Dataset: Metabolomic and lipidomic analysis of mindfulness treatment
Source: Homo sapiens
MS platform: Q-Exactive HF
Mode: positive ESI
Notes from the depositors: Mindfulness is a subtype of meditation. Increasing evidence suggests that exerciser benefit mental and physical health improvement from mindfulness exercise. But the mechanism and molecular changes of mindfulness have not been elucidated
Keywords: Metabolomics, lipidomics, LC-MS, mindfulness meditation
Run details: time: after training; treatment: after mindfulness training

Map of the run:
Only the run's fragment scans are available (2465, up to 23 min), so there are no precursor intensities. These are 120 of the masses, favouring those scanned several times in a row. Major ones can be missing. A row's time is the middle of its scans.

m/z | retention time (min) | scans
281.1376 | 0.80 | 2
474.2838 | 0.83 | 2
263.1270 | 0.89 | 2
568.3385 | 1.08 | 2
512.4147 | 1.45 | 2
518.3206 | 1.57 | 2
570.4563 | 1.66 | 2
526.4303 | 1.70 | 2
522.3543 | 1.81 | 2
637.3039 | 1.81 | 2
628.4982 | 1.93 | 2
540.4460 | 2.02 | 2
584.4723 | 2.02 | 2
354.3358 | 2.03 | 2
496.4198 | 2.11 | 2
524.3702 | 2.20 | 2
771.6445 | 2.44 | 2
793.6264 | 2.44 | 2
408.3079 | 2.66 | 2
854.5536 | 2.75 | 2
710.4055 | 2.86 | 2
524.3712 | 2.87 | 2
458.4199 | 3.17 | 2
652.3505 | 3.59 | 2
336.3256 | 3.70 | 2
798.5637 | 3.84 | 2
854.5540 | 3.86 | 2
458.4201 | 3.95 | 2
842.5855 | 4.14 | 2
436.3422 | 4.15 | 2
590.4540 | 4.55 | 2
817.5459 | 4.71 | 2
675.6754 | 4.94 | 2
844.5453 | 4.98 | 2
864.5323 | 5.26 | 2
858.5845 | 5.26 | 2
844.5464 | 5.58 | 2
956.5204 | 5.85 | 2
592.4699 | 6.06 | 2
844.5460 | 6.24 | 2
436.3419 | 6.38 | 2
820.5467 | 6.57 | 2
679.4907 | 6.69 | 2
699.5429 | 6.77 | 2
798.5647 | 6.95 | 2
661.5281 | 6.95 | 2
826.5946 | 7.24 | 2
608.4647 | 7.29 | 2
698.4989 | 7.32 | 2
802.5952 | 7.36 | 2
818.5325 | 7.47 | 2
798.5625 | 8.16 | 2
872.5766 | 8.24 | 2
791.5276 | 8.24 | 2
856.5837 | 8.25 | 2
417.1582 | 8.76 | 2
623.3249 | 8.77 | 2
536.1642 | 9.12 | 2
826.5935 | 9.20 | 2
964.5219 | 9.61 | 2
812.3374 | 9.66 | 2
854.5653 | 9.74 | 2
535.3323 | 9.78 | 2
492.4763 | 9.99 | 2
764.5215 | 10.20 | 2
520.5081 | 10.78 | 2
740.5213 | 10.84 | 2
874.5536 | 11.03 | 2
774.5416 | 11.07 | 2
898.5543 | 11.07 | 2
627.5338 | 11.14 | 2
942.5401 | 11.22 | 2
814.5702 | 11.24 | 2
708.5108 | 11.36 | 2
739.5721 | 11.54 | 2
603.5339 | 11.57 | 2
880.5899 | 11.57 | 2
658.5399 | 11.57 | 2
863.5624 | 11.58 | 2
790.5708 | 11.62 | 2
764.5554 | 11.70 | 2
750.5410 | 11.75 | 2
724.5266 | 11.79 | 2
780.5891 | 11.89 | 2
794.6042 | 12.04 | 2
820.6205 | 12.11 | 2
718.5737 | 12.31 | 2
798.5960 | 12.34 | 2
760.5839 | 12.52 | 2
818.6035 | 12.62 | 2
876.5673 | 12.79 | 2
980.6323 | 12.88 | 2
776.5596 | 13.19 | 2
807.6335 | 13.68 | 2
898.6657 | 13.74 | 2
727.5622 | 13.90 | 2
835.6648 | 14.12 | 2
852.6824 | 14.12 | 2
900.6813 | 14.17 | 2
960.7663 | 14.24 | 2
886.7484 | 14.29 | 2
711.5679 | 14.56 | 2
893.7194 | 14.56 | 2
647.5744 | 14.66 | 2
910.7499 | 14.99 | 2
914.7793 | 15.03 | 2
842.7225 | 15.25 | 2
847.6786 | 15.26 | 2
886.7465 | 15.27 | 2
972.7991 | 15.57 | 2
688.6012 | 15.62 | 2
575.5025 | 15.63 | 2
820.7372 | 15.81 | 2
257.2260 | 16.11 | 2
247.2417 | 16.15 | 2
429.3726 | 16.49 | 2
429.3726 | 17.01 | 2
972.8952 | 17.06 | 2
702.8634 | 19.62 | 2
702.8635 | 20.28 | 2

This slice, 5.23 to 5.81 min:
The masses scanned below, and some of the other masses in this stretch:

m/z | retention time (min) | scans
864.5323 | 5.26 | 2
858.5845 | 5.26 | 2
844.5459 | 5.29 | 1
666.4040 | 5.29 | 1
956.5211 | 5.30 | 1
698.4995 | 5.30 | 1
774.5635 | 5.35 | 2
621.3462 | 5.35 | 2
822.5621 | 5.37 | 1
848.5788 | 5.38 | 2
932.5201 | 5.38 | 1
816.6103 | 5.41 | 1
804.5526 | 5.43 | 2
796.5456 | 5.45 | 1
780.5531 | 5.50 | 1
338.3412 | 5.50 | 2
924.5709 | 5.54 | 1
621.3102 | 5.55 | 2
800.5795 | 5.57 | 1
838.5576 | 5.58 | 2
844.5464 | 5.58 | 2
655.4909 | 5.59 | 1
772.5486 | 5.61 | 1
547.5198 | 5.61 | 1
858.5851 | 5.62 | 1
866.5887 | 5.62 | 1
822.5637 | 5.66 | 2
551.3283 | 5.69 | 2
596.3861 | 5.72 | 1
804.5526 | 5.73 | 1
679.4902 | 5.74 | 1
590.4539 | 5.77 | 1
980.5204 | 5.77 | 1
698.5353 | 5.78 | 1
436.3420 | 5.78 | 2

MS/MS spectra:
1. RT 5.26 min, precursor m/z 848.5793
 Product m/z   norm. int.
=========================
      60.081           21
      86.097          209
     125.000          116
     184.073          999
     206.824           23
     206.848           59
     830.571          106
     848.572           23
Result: Likely formula C48H82NO9P ([M+H]+, ion C48H83NO9P+).
Peak assignments: 848.572 = C48H83NO9P+ (precursor) | 830.571 = C48H81NO8P+ loss of H2O | 184.073 = C5H15NO4P+ | 125.000 = C2H6O4P+ | 86.097 = C5H12N+

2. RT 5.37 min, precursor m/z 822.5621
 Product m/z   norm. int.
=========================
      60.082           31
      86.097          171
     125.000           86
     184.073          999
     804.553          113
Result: Likely formula C46H80NO9P ([M+H]+, ion C46H81NO9P+).
Peak assignments: 804.553 = C46H79NO8P+ loss of H2O | 184.073 = C5H15NO4P+ | 125.000 = C2H6O4P+ | 86.097 = C5H12N+

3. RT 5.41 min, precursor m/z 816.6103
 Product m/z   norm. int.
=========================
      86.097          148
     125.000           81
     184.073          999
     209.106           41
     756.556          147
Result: Ion formula probably C45H87NO9P+.
Peak assignments: 756.556 = C42H79NO8P+ loss of C3H8O | 184.073 = C5H15NO4P+ | 125.000 = C2H6O4P+ | 86.097 = C5H12N+

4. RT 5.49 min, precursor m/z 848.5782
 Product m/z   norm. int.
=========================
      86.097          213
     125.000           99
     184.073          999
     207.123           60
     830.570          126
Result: Likely formula C48H82NO9P ([M+H]+, ion C48H83NO9P+).
Peak assignments: 830.570 = C48H81NO8P+ loss of H2O | 207.123 = C9H19O5+ | 184.073 = C5H15NO4P+ | 125.000 = C2H6O4P+ | 86.097 = C5H12N+

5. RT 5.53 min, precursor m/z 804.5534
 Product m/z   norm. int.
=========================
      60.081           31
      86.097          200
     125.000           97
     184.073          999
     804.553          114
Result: Lipid: PC 38:7 (C46H78NO8P, [M+H]+).
Peak assignments: 804.553 = C46H79NO8P+ (precursor) | 184.073 = C5H15NO4P+ | 125.000 = C2H6O4P+ | 86.097 = C5H12N+

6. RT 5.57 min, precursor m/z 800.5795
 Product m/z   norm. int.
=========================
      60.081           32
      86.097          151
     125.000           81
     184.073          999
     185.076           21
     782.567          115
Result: Ion formula probably C44H83NO9P+. Class: Glycerophospholipids.
Peak assignments: 184.073 = C5H15NO4P+ | 125.000 = C2H6O4P+ | 86.097 = C5H12N+

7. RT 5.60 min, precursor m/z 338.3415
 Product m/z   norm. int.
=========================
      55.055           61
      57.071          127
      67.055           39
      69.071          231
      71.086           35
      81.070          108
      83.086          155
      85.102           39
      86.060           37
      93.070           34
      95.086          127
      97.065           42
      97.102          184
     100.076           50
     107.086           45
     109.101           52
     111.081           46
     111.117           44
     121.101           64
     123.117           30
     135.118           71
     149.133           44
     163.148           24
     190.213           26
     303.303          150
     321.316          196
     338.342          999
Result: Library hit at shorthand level: FA 22:1 amide | C22H43NO | [M+H]+.
Peak assignments: 338.342 = C22H44NO+ (precursor) | 321.316 = C22H41O+ loss of NH3 | 163.148 = C12H19+ | 149.133 = C11H17+ | 135.118 = C10H15+ | 123.117 = C9H15+ | 121.101 = C9H13+ | 111.117 = C8H15+ | 111.081 = C7H11O+ | 109.101 = C8H13+ | 107.086 = C8H11+ | 100.076 = C5H10NO+ | 97.102 = C7H13+ | 97.065 = C6H9O+ | 95.086 = C7H11+ | 93.070 = C7H9+ | 86.060 = C4H8NO+ | 85.102 = C6H13+ | 83.086 = C6H11+ | 81.070 = C6H9+ | 71.086 = C5H11+ | 69.071 = C5H9+ | 67.055 = C5H7+ | 57.071 = C4H9+ | 55.055 = C4H7+

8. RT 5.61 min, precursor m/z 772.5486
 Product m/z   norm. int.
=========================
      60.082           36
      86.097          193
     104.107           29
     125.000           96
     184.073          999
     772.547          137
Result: Likely the lipid PC 34:3;O (C42H78NO9P, [M+H]+).
Peak assignments: 772.547 = C42H79NO9P+ (precursor) | 184.073 = C5H15NO4P+ | 125.000 = C2H6O4P+ | 86.097 = C5H12N+

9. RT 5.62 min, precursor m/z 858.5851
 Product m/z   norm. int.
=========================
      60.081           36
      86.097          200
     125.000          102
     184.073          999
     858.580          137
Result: Ion formula probably C46H85NO11P+.
Peak assignments: 858.580 = C46H85NO11P+ (precursor) | 184.073 = C5H15NO4P+ | 125.000 = C2H6O4P+ | 86.097 = C5H12N+

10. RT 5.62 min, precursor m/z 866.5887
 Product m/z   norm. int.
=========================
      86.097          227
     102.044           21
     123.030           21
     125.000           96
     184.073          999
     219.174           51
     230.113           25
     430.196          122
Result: A weak lead: PC 40:6;O2, C48H84NO10P, [M+H]+.
Peak assignments: 184.073 = C5H15NO4P+ | 125.000 = C2H6O4P+ | 86.097 = C5H12N+

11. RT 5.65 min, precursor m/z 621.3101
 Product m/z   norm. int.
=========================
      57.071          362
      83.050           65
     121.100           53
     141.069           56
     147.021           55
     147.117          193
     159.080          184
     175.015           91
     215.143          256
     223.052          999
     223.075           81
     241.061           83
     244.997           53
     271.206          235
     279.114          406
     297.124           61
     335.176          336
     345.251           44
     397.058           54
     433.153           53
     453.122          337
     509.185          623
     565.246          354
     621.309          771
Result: Composition C33H51O7P2+; not identified further.
Peak assignments: 621.309 = C33H51O7P2+ (precursor) | 509.185 = C25H35O7P2+ | 335.176 = C12H33O6P2+ | 271.206 = C19H27O+ | 223.052 = C11H12O3P+ | 215.143 = C15H19O+ | 175.015 = C6H8O4P+ | 159.080 = C11H11O+ | 147.117 = C11H15+ | 147.021 = C5H8O3P+ | 141.069 = C11H9+ | 83.050 = C5H7O+ | 57.071 = C4H9+

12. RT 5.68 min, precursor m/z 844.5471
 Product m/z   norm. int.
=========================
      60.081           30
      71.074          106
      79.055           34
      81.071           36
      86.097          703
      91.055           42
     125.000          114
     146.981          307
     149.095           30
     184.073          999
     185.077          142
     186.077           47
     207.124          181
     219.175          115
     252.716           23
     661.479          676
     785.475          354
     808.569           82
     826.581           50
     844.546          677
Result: Ion formula probably C46H80NNaO9P+.
Peak assignments: 844.546 = C46H80NNaO9P+ (precursor) | 785.475 = C43H71NaO9P+ loss of C3H9N | 219.175 = C15H23O+ | 207.124 = C9H19O5+ | 146.981 = C2H5NaO4P+ | 91.055 = C7H7+ | 86.097 = C5H12N+

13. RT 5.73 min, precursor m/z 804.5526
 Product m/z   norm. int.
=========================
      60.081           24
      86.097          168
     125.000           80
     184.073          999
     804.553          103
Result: Level 3: PC 38:7 | C46H78NO8P | [M+H]+.
Peak assignments: 804.553 = C46H79NO8P+ (precursor) | 184.073 = C5H15NO4P+ | 125.000 = C2H6O4P+ | 86.097 = C5H12N+

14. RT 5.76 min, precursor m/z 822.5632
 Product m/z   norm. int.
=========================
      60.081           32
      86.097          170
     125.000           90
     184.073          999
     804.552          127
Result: Likely formula C46H80NO9P ([M+H]+, ion C46H81NO9P+).
Peak assignments: 184.073 = C5H15NO4P+ | 125.000 = C2H6O4P+ | 86.097 = C5H12N+

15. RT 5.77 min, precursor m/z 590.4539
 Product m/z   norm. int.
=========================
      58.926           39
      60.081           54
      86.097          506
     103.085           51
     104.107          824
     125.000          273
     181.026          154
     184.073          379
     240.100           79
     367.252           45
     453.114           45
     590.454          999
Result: Composition C32H65NO6P+; not identified further.
Peak assignments: 590.454 = C32H65NO6P+ (precursor) | 240.100 = C8H19NO5P+ | 181.026 = C5H10O5P+ | 125.000 = C2H6O4P+ | 104.107 = C5H14NO+ | 86.097 = C5H12N+ | 60.081 = C3H10N+

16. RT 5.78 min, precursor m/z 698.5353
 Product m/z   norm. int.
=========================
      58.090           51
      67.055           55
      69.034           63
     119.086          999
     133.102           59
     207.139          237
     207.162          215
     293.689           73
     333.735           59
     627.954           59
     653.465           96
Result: Ion formula probably C43H72NO6+.
Peak assignments: 207.162 = C13H21NO+• | 207.139 = C13H19O2+ | 133.102 = C10H13+ | 119.086 = C9H11+ | 69.034 = C4H5O+ | 67.055 = C5H7+

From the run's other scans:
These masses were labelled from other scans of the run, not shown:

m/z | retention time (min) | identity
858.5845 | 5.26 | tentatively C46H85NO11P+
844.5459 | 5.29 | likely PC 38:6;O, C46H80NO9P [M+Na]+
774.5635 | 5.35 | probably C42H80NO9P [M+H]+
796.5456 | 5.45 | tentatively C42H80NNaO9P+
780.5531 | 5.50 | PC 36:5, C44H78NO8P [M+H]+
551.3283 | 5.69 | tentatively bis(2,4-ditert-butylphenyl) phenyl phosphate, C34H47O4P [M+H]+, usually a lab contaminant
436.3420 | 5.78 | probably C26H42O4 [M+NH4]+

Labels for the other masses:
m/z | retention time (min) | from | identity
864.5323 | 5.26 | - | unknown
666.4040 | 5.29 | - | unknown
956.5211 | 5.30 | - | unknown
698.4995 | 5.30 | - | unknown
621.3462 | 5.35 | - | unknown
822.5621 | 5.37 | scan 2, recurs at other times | probably C46H80NO9P [M+H]+ (perhaps background, or a peak's tail)
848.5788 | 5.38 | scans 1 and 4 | probably C48H82NO9P [M+H]+
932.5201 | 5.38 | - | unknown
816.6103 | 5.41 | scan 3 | tentatively C45H87NO9P+
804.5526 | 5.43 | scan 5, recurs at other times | PC 38:7, C46H78NO8P [M+H]+ (perhaps background, or a peak's tail)
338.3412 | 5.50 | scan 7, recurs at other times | putatively FA 22:1 amide, C22H43NO [M+H]+, usually a lab contaminant (perhaps background, or a peak's tail)
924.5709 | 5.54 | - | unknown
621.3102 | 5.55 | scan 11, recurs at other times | C33H51O7P2+ (perhaps background, or a peak's tail)
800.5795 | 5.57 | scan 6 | tentatively C44H83NO9P+
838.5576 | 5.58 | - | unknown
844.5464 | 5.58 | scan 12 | tentatively C46H80NNaO9P+
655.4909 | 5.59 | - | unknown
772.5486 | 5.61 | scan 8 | likely PC 34:3;O, C42H78NO9P [M+H]+
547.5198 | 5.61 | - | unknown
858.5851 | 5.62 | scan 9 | tentatively C46H85NO11P+
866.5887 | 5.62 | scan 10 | tentatively PC 40:6;O2, C48H84NO10P [M+H]+
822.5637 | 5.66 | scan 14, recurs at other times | probably C46H80NO9P [M+H]+ (perhaps background, or a peak's tail)
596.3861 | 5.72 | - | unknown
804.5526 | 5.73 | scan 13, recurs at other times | PC 38:7, C46H78NO8P [M+H]+ (perhaps background, or a peak's tail)
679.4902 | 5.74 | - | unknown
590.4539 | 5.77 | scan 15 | C32H65NO6P+
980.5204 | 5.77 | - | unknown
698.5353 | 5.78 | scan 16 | tentatively C43H72NO6+